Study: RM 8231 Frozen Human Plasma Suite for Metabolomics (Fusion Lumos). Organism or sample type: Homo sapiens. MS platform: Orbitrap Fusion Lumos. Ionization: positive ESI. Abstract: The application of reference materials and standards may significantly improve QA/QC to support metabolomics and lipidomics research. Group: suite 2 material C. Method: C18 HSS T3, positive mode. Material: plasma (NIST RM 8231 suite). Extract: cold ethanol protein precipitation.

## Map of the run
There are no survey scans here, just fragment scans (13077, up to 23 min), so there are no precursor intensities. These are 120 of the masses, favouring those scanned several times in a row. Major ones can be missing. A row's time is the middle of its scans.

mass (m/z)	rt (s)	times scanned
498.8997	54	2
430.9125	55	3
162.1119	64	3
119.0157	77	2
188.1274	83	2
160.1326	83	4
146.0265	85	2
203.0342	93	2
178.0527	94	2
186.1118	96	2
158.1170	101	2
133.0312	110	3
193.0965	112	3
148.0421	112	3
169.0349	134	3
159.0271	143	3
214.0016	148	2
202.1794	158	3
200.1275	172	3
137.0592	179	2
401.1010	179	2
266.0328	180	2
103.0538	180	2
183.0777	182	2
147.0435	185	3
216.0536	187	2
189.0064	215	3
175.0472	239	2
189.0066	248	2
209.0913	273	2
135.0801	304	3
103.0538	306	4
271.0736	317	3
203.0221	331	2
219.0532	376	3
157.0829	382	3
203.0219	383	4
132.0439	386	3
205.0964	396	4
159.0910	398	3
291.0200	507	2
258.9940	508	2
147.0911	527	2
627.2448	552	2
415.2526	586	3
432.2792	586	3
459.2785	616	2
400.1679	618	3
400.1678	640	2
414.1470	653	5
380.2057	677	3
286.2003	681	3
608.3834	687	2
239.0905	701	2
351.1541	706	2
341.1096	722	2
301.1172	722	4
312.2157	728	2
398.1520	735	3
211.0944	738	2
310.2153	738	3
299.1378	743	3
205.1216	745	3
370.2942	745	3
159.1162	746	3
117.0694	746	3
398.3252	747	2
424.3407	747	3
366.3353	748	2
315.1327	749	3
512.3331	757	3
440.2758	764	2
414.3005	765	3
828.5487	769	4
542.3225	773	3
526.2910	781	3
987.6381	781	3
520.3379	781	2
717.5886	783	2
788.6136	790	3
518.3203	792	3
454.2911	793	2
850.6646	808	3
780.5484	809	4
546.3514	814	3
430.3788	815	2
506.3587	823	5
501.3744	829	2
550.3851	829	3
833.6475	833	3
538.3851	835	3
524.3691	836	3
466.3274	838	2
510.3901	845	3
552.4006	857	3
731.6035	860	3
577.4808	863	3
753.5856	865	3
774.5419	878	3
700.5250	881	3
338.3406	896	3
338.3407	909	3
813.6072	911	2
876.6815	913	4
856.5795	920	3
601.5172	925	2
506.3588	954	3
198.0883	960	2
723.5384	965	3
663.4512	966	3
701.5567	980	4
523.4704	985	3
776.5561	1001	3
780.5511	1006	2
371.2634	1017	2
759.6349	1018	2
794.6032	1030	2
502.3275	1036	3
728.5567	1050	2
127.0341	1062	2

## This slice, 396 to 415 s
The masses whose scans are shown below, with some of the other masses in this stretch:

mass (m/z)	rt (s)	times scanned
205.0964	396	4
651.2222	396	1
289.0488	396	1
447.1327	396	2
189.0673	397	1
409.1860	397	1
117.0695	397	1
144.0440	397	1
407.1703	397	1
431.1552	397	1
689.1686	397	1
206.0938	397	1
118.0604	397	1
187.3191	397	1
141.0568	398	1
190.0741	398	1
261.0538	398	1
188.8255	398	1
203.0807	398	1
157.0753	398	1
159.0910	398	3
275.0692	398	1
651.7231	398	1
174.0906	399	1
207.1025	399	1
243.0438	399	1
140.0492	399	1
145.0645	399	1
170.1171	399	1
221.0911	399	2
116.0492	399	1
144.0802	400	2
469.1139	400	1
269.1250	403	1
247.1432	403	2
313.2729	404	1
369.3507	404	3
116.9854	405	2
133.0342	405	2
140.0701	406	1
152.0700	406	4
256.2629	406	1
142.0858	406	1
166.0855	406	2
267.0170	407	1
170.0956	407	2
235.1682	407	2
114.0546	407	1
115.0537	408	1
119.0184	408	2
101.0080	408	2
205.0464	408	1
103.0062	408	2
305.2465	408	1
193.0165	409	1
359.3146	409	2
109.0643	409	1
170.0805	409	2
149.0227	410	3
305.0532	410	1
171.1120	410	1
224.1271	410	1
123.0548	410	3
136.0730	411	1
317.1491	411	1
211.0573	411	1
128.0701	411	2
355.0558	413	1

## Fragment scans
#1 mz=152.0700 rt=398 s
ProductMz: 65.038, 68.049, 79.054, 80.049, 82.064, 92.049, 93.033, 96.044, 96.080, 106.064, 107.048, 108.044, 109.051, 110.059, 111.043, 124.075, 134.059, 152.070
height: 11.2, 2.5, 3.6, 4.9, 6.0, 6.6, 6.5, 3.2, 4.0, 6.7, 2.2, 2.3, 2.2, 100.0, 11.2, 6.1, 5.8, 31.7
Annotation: C8H10NO2+; most likely C8H9NO2 as [M+H]+. No structure assigned.
Candidates for C8H9NO2 [M+H]+, with the chance of each: Acetaminophen, CC(=O)Nc1ccc(O)cc1 (0.18) | something else (0.82)
Assigned peaks: m/z 152.070 C8H10NO2+ (precursor) | m/z 134.059 C8H8NO+ (loss of H2O) | m/z 124.075 C7H10NO+ (loss of CO) | m/z 111.043 C6H7O2+ (loss of C2H3N) | m/z 110.059 C6H8NO+ (loss of C2H2O) | m/z 106.064 C7H8N+ (loss of CH2O2) | m/z 96.080 C6H10N+ (loss of C2O2) | m/z 93.033 C6H5O+ (loss of C2H5NO) | m/z 92.049 C6H6N+ (loss of C2H4O2) | m/z 82.064 C5H8N+ (loss of C3H2O2) | m/z 80.049 C5H6N+ (loss of C3H4O2) | m/z 65.038 C5H5+ (loss of C3H5NO2)

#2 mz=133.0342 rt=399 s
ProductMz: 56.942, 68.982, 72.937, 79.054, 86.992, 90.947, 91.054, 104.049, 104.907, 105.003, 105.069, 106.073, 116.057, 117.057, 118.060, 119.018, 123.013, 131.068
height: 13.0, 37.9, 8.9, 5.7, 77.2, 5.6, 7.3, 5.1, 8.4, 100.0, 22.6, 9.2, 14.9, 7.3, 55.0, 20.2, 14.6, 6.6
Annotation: Reads as magnesium adduct ion (MgC3H9O4+).

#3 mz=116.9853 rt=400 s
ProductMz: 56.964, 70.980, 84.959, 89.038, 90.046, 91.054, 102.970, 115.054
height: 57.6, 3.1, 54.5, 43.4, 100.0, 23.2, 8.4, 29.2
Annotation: Reads as inorganic or metal-containing ion. This scan alone may not settle the call.

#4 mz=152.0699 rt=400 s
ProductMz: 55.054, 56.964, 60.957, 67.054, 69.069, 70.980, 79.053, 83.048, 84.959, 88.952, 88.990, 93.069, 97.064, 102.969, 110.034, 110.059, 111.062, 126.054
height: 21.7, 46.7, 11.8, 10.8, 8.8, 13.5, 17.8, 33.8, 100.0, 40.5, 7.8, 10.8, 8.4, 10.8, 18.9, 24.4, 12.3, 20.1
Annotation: Tentative composition C8H10NO2+. Much of the strong signal is not assigned to this ion.

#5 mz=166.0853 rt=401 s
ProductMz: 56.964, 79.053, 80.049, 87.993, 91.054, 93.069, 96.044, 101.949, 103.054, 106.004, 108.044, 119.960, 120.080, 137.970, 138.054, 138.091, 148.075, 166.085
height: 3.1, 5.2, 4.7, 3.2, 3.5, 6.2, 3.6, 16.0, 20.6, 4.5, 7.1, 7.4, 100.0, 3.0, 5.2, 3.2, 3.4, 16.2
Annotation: Tentative: Phenylalanine (C9H11NO2, [M+H]+), NC(Cc1ccccc1)C(=O)O, or a close isomer. Belongs to Organic acids and derivatives > Carboxylic acids and derivatives.
Assigned peaks: m/z 166.085 C9H12NO2+ (precursor) | m/z 120.080 C8H10N+ (loss of CH2O2) | m/z 103.054 C8H7+ (loss of CH5NO2) | m/z 93.069 C7H9+ (loss of C2H3NO2) | m/z 91.054 C7H7+ (loss of C2H5NO2) | m/z 79.053 C6H7+ (loss of C3H5NO2)

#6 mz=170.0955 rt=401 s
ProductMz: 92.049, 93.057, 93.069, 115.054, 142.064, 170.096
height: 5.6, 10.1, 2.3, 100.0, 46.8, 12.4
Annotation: The ion is C12H12N+.
Assigned peaks: m/z 170.096 C12H12N+ (precursor) | m/z 142.064 C10H8N+ (loss of C2H4) | m/z 115.054 C9H7+ (loss of C3H5N) | m/z 93.057 C6H7N+• | m/z 92.049 C6H6N+ (loss of C6H6)

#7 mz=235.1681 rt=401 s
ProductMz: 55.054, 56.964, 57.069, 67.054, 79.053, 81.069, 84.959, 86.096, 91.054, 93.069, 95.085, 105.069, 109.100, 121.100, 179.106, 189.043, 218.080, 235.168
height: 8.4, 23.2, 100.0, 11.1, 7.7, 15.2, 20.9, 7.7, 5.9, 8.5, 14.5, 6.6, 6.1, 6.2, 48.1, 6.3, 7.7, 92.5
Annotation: Tentatively 3,5-Ditert-butyl-4-hydroxybenzaldehyde, CC(C)(C)c1cc(C=O)cc(C(C)(C)C)c1O or a related isomer (C15H22O2, [M+H]+).
Candidates for C15H22O2 [M+H]+, with the chance of each: 3,5-Ditert-butyl-4-hydroxybenzaldehyde, CC(C)(C)c1cc(C=O)cc(C(C)(C)C)c1O (0.36) | 3,5-Di-tert-butylsalicylaldehyde, CC(C)(C)c1cc(C=O)c(O)c(C(C)(C)C)c1 (0.12) | something else (0.52)
Assigned peaks: m/z 235.168 C15H23O2+ (precursor) | m/z 179.106 C11H15O2+ (loss of C4H8) | m/z 121.100 C9H13+ (loss of C6H10O2) | m/z 109.100 C8H13+ (loss of C7H10O2) | m/z 105.069 C8H9+ (loss of C7H14O2) | m/z 95.085 C7H11+ (loss of C8H12O2) | m/z 93.069 C7H9+ (loss of C8H14O2) | m/z 91.054 C7H7+ (loss of C8H16O2) | m/z 81.069 C6H9+ (loss of C9H14O2) | m/z 79.053 C6H7+ (loss of C9H16O2) | m/z 67.054 C5H7+ (loss of C10H16O2) | m/z 57.069 C4H9+ (loss of C11H14O2) | m/z 55.054 C4H7+ (loss of C11H16O2)

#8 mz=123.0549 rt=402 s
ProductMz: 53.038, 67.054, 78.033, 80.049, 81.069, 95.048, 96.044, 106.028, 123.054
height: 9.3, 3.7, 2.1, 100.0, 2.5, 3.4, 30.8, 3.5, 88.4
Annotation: Neutral formula C6H6N2O ([M+H]+); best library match Nicotinamide, SMILES C(N)(=O)c1cccnc1. Regioisomers cannot be ruled out by MS2.
Assigned peaks: m/z 123.054 C6H7N2O+ (precursor) | m/z 106.028 C6H4NO+ (loss of NH3) | m/z 96.044 C5H6NO+ (loss of HCN) | m/z 80.049 C5H6N+ (loss of HNCO) | m/z 78.033 C5H4N+ (loss of CH3NO) | m/z 53.038 C4H5+ (loss of C2H2N2O)

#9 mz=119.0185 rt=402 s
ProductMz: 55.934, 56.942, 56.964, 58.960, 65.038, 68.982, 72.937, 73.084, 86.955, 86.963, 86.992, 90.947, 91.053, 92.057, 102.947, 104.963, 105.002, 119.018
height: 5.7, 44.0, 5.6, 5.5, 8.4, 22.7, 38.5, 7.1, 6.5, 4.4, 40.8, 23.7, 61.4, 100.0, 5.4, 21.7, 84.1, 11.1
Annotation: Reads as magnesium adduct ion (MgC2H7O4+). This scan alone may not settle the call.

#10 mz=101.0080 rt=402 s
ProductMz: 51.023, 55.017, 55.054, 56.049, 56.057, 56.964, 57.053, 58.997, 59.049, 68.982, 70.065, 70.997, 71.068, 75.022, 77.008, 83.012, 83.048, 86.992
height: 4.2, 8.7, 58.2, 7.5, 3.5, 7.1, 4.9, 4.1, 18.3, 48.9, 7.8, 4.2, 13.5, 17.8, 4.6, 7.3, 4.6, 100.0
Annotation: Reads as magnesium adduct ion (MgC2H5O3+).

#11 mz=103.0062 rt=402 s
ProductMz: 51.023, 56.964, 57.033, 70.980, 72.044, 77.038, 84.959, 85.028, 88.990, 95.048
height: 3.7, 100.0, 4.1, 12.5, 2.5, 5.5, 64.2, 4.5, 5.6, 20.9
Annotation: Reads as inorganic or metal-containing ion.

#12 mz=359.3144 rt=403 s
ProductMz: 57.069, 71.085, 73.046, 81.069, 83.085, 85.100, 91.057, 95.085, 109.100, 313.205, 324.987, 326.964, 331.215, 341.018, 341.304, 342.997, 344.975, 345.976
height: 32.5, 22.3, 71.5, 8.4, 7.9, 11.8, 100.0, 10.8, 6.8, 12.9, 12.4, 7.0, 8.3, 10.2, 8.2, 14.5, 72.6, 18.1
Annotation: The ion is C21H43O4+. Much of the strong signal is not assigned to this ion.

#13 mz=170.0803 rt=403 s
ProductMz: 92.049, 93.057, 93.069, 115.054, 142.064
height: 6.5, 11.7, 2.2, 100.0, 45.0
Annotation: The ion is C8H12NO3+.

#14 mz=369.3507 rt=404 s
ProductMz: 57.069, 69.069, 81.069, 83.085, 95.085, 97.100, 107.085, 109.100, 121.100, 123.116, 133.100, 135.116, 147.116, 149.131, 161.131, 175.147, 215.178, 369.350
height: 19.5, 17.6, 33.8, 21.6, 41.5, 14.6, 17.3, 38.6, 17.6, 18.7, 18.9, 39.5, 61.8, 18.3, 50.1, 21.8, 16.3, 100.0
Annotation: The ion is C27H45+.
Assigned peaks: m/z 369.350 C27H45+ (precursor) | m/z 215.178 C16H23+ (loss of C11H22) | m/z 175.147 C13H19+ (loss of C14H26) | m/z 161.131 C12H17+ | m/z 149.131 C11H17+ | m/z 147.116 C11H15+ | m/z 135.116 C10H15+ | m/z 133.100 C10H13+ | m/z 123.116 C9H15+ | m/z 121.100 C9H13+ | m/z 109.100 C8H13+ | m/z 107.085 C8H11+ | m/z 97.100 C7H13+ | m/z 95.085 C7H11+ | m/z 83.085 C6H11+ | m/z 81.069 C6H9+ | m/z 69.069 C5H9+ | m/z 57.069 C4H9+

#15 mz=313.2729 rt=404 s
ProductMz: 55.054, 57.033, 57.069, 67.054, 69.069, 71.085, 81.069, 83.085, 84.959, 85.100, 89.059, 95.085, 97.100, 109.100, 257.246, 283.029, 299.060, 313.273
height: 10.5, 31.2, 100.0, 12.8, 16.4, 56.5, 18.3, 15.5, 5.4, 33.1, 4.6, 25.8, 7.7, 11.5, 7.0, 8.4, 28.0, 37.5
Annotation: Lipid MG 16:0 (C19H38O4, [M+H-H2O]+); chains and positions are not fixed.
Assigned peaks: m/z 313.273 C19H37O3+ (precursor) | m/z 257.246 C16H33O2+ (loss of C3H4O) | m/z 109.100 C8H13+ | m/z 97.100 C7H13+ | m/z 95.085 C7H11+ | m/z 85.100 C6H13+ | m/z 83.085 C6H11+ | m/z 81.069 C6H9+ | m/z 71.085 C5H11+ | m/z 69.069 C5H9+ | m/z 67.054 C5H7+ | m/z 57.069 C4H9+ | m/z 57.033 C3H5O+ | m/z 55.054 C4H7+

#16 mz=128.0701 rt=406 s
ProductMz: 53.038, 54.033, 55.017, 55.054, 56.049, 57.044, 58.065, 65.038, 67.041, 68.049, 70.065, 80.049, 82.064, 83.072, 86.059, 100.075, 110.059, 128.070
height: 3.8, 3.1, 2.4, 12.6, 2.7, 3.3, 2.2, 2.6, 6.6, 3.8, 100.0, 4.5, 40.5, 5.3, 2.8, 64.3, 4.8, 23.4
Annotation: The ion is C6H10NO2+.
Assigned peaks: m/z 128.070 C6H10NO2+ (precursor) | m/z 110.059 C6H8NO+ (loss of H2O) | m/z 100.075 C5H10NO+ (loss of CO) | m/z 82.064 C5H8N+ (loss of CH2O2) | m/z 80.049 C5H6N+ (loss of CH4O2) | m/z 70.065 C4H8N+ (loss of C2H2O2) | m/z 55.054 C4H7+ (loss of C2H3NO2)

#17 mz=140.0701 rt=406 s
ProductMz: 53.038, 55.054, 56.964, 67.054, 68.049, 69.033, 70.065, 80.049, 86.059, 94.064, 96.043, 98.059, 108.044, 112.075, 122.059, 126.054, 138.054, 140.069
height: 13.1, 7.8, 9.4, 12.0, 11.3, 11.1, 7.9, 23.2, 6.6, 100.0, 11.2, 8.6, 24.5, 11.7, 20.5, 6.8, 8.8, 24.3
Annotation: The ion is C7H10NO2+.
Assigned peaks: m/z 140.069 C7H10NO2+ (precursor) | m/z 126.054 C6H8NO2+ (loss of CH2) | m/z 122.059 C7H8NO+ (loss of H2O) | m/z 112.075 C6H10NO+ (loss of CO) | m/z 108.044 C6H6NO+ (loss of CH4O) | m/z 98.059 C5H8NO+ (loss of C2H2O) | m/z 96.043 C5H6NO+ (loss of C2H4O) | m/z 94.064 C6H8N+ (loss of CH2O2) | m/z 86.059 C4H8NO+ (loss of C3H2O) | m/z 80.049 C5H6N+ (loss of C2H4O2) | m/z 70.065 C4H8N+ (loss of C3H2O2) | m/z 69.033 C4H5O+ (loss of C3H5NO) | m/z 68.049 C4H6N+ (loss of C3H4O2) | m/z 67.054 C5H7+ (loss of C2H3NO2) | m/z 55.054 C4H7+ (loss of C3H3NO2) | m/z 53.038 C4H5+ (loss of C3H5NO2)

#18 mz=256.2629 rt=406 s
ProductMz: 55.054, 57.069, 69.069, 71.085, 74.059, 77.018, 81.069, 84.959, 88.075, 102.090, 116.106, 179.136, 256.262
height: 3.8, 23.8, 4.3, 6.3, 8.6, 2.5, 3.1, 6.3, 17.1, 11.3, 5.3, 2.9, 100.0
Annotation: Level 3: C16H33NO | [M+H]+ | Palmitamide or isomer | CCCCCCCCCCCCCCCC(N)=O Chain isomers are possible. Class: Lipids and lipid-like molecules / Fatty Acyls.
Assigned peaks: m/z 256.262 C16H34NO+ (precursor) | m/z 116.106 C6H14NO+ (loss of C10H20) | m/z 102.090 C5H12NO+ (loss of C11H22) | m/z 88.075 C4H10NO+ (loss of C12H24) | m/z 81.069 C6H9+ | m/z 74.059 C3H8NO+ (loss of C13H26) | m/z 71.085 C5H11+ (loss of C11H23NO) | m/z 69.069 C5H9+ (loss of C11H25NO) | m/z 57.069 C4H9+ (loss of C12H25NO) | m/z 55.054 C4H7+

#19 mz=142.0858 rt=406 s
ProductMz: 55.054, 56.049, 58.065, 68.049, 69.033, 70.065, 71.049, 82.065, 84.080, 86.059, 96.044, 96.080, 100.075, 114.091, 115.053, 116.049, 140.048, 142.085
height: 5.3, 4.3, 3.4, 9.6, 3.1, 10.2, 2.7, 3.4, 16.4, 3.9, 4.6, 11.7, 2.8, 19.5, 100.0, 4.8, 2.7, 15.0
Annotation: C7H12NO2+; most likely C7H11NO2 as [M+H]+. No structure assigned.

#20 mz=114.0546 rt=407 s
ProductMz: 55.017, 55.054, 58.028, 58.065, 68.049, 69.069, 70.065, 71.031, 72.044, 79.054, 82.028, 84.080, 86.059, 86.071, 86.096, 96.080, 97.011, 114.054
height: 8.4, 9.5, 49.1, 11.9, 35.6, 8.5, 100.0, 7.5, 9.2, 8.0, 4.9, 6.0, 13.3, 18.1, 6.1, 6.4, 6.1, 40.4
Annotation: The ion is C5H8NO2+.
Assigned peaks: m/z 114.054 C5H8NO2+ (precursor) | m/z 86.059 C4H8NO+ (loss of CO) | m/z 82.028 C4H4NO+ (loss of CH4O) | m/z 72.044 C3H6NO+ (loss of C2H2O) | m/z 70.065 C4H8N+ (loss of CO2) | m/z 68.049 C4H6N+ (loss of CH2O2) | m/z 58.065 C3H8N+ (loss of C2O2) | m/z 58.028 C2H4NO+ (loss of C3H4O) | m/z 55.054 C4H7+ (loss of CHNO2) | m/z 55.017 C3H3O+ (loss of C2H5NO)

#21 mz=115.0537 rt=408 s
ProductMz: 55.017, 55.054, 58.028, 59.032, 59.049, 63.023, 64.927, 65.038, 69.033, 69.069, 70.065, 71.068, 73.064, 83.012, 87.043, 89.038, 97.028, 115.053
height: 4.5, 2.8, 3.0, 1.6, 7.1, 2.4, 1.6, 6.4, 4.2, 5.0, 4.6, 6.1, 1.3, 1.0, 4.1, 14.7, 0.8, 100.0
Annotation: Fragments with one fitting formula: 89.038 C7H5+, 63.023 C5H3+.

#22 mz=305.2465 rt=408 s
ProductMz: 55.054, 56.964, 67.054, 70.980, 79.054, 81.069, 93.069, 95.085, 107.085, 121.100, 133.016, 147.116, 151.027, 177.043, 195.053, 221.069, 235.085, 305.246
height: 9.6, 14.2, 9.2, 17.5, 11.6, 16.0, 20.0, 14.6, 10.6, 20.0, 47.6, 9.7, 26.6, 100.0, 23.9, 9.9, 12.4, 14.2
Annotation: Tentative composition C20H33O2+. Much of the strong signal is not assigned to this ion.

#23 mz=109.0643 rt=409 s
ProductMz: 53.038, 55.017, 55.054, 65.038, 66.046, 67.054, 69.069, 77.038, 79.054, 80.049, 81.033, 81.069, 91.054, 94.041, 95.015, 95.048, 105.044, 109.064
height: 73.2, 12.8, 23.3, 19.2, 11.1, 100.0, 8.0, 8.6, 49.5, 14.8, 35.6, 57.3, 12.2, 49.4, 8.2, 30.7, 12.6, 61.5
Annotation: The ion is C7H9O+.
Assigned peaks: m/z 109.064 C7H9O+ (precursor) | m/z 95.048 C6H7O+ (loss of CH2) | m/z 94.041 C6H6O+• | m/z 91.054 C7H7+ (loss of H2O) | m/z 81.069 C6H9+ (loss of CO) | m/z 81.033 C5H5O+ (loss of C2H4) | m/z 79.054 C6H7+ (loss of CH2O) | m/z 77.038 C6H5+ (loss of CH4O) | m/z 67.054 C5H7+ (loss of C2H2O) | m/z 65.038 C5H5+ (loss of C2H4O) | m/z 55.054 C4H7+ (loss of C3H2O) | m/z 55.017 C3H3O+ (loss of C4H6) | m/z 53.038 C4H5+ (loss of C3H4O)

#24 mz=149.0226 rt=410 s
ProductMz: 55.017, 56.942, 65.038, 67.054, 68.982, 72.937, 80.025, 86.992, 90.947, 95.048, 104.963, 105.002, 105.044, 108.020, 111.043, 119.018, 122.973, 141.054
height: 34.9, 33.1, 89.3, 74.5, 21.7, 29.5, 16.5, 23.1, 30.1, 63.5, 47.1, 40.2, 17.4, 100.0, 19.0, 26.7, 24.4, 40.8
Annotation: Tentative composition C8H5O3+. Much of the strong signal is not assigned to this ion.

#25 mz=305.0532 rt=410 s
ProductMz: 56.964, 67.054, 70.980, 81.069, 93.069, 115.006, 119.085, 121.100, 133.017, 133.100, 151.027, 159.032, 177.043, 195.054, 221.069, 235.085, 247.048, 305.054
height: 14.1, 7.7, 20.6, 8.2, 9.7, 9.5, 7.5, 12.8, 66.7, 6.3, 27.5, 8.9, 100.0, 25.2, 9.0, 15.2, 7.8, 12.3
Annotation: Fragments with one fitting formula: 93.069 C7H9+, 81.069 C6H9+, 67.054 C5H7+.

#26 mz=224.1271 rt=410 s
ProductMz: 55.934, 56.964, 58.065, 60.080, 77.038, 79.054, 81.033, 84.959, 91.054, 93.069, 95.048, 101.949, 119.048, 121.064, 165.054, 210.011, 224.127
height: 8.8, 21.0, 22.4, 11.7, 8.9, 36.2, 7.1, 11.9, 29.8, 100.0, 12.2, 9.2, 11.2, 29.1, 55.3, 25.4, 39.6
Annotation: The ion is C12H18NO3+.
Candidates for C12H18NO3 [M]+, with the chance of each: tyrosine betaine, C[N+](C)(C)C(Cc1ccc(O)cc1)C(=O)O (0.10) | C[N+](C)(C)CC(OC(=O)O)c1ccccc1 (in silico) (0.05) | something else (0.85)
Assigned peaks: m/z 224.127 C12H18NO3+ (precursor) | m/z 165.054 C9H9O3+ (loss of C3H9N) | m/z 121.064 C8H9O+ (loss of C4H9NO2) | m/z 119.048 C8H7O+ (loss of C4H11NO2) | m/z 95.048 C6H7O+ (loss of C6H11NO2) | m/z 93.069 C7H9+ (loss of C5H9NO3) | m/z 91.054 C7H7+ (loss of C5H11NO3) | m/z 81.033 C5H5O+ (loss of C7H13NO2) | m/z 79.054 C6H7+ (loss of C6H11NO3) | m/z 77.038 C6H5+ (loss of C6H13NO3) | m/z 60.080 C3H10N+ (loss of C9H8O3) | m/z 58.065 C3H8N+ (loss of C9H10O3)

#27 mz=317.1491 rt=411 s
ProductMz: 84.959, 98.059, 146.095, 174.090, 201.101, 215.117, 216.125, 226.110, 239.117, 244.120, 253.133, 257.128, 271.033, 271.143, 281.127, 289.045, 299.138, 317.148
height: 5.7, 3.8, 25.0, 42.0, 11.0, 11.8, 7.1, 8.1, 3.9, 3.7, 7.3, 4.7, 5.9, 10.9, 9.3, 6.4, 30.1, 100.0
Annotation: C17H21N2O4+; most likely C17H20N2O4 as [M+H]+. No structure assigned.
Assigned peaks: m/z 317.148 C17H21N2O4+ (precursor) | m/z 299.138 C17H19N2O3+ (loss of H2O) | m/z 281.127 C17H17N2O2+ (loss of 2 H2O) | m/z 271.143 C16H19N2O2+ (loss of CH2O2) | m/z 257.128 C15H17N2O2+ (loss of C2H4O2) | m/z 253.133 C16H17N2O+ (loss of CH2O2 + H2O) | m/z 239.117 C15H15N2O+ (loss of C2H6O3) | m/z 216.125 C13H16N2O+• | m/z 215.117 C13H15N2O+ (loss of C4H6O3) | m/z 201.101 C12H13N2O+ (loss of C5H8O3) | m/z 174.090 C11H12NO+ (loss of C6H9NO3) | m/z 146.095 C10H12N+ (loss of C7H9NO4) | m/z 98.059 C5H8NO+

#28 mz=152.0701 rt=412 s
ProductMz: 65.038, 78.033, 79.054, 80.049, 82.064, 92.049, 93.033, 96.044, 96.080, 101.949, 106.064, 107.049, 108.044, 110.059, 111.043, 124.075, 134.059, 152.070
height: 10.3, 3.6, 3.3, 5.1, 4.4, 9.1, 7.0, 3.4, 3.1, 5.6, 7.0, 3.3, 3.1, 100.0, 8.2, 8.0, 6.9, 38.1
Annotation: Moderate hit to Acetaminophen, CC(=O)Nc1ccc(O)cc1; C8H9NO2 as [M+H]+. The formula is firmer than the structure. Alternative with the same formula: 2-Acetamidophenol (CC(=O)Nc1ccccc1O).
Assigned peaks: m/z 152.070 C8H10NO2+ (precursor) | m/z 134.059 C8H8NO+ (loss of H2O) | m/z 111.043 C6H7O2+ (loss of C2H3N) | m/z 110.059 C6H8NO+ (loss of C2H2O) | m/z 93.033 C6H5O+ (loss of C2H5NO) | m/z 92.049 C6H6N+ (loss of C2H4O2) | m/z 82.064 C5H8N+ (loss of C3H2O2) | m/z 65.038 C5H5+ (loss of C3H5NO2)

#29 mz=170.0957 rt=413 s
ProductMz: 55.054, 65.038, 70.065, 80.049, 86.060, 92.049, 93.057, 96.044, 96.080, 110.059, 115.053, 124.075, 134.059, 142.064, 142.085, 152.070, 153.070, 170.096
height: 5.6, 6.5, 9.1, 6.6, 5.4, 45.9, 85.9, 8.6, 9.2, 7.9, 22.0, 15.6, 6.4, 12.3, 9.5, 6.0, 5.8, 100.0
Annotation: The ion is C12H12N+.
Assigned peaks: m/z 170.096 C12H12N+ (precursor) | m/z 153.070 C12H9+ (loss of NH3) | m/z 142.064 C10H8N+ (loss of C2H4) | m/z 115.053 C9H7+ (loss of C3H5N) | m/z 93.057 C6H7N+• | m/z 92.049 C6H6N+ (loss of C6H6) | m/z 80.049 C5H6N+ (loss of C7H6) | m/z 70.065 C4H8N+ (loss of C8H4) | m/z 65.038 C5H5+ (loss of C7H7N) | m/z 55.054 C4H7+ (loss of C8H5N)

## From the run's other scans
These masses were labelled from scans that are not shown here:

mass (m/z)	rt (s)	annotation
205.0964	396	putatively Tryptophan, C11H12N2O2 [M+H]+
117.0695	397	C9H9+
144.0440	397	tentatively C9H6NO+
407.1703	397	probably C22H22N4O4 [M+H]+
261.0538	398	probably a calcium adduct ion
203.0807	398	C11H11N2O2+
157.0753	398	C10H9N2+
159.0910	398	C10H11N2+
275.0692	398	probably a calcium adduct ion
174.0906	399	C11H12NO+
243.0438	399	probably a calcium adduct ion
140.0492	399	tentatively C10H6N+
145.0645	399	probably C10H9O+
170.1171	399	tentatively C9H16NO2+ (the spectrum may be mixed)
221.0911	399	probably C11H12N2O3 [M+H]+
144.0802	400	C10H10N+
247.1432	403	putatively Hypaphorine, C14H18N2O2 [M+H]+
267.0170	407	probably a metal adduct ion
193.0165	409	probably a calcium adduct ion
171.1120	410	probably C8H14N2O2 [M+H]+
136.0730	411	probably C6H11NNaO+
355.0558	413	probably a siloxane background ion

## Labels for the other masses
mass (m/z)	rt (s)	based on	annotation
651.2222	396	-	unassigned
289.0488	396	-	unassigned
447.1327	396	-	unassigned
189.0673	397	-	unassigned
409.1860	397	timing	probably [2M+H]+ of the molecule that gives 205.0964 (putatively Tryptophan)
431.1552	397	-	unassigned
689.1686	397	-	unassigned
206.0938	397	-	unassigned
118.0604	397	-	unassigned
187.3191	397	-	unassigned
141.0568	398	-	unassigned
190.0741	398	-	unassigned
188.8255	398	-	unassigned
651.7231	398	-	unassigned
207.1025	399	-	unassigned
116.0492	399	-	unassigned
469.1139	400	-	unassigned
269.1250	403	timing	probably [M+Na]+ of the molecule that gives 247.1432 (putatively Hypaphorine)
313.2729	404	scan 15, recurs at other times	MG 16:0, C19H38O4 [M+H-H2O]+ (perhaps background, or a peak's tail)
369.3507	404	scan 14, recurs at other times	C27H45+ (perhaps background, or a peak's tail)
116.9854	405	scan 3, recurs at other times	probably an inorganic or metal-containing ion (perhaps background, or a peak's tail)
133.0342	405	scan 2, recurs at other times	probably a magnesium adduct ion (perhaps background, or a peak's tail)
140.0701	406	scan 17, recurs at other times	C7H10NO2+ (perhaps background, or a peak's tail)
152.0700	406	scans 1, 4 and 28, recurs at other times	tentatively Acetaminophen or an isomer, C8H9NO2 [M+H]+ (perhaps background, or a peak's tail)
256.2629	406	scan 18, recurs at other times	tentatively Palmitamide or an isomer, C16H33NO [M+H]+, usually a lab contaminant (perhaps background, or a peak's tail)
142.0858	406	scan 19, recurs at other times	probably C7H11NO2 [M+H]+ (perhaps background, or a peak's tail)
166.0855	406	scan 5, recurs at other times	tentatively Phenylalanine or an isomer, C9H11NO2 [M+H]+ (perhaps background, or a peak's tail)
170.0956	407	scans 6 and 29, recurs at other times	C12H12N+ (perhaps background, or a peak's tail)
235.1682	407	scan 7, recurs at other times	tentatively 3,5-Ditert-butyl-4-hydroxybenzaldehyde or an isomer, C15H22O2 [M+H]+, usually a lab contaminant (perhaps background, or a peak's tail)
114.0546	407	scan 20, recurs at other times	C5H8NO2+ (perhaps background, or a peak's tail)
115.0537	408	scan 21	unassigned
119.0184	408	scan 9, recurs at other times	probably a magnesium adduct ion (perhaps background, or a peak's tail)
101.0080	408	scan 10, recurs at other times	probably a magnesium adduct ion (perhaps background, or a peak's tail)
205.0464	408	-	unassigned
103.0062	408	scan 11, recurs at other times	probably an inorganic or metal-containing ion (perhaps background, or a peak's tail)
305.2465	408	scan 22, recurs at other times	tentatively C20H33O2+ (the spectrum may be mixed) (perhaps background, or a peak's tail)
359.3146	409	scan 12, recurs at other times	probably C21H43O4+ (the spectrum may be mixed) (perhaps background, or a peak's tail)
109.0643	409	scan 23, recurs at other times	C7H9O+ (perhaps background, or a peak's tail)
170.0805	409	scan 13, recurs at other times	probably C8H12NO3+ (perhaps background, or a peak's tail)
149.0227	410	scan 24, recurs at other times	tentatively C8H5O3+ (the spectrum may be mixed) (perhaps background, or a peak's tail)
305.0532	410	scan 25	unassigned
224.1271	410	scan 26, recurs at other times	C12H18NO3+ (perhaps background, or a peak's tail)
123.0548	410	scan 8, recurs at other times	putatively Nicotinamide, C6H6N2O [M+H]+ (perhaps background, or a peak's tail)
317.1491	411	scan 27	probably C17H20N2O4 [M+H]+
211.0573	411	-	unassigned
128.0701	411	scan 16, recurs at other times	C6H10NO2+ (perhaps background, or a peak's tail)

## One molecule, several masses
- At 396 s, 2 masses probably come from one molecule, putatively Tryptophan (C11H12N2O2): 205.0964 [M+H]+ and 409.1860 [2M+H]+.
- At 403 s, 2 masses probably come from one molecule, putatively Hypaphorine (C14H18N2O2): 247.1432 [M+H]+ and 269.1250 [M+Na]+.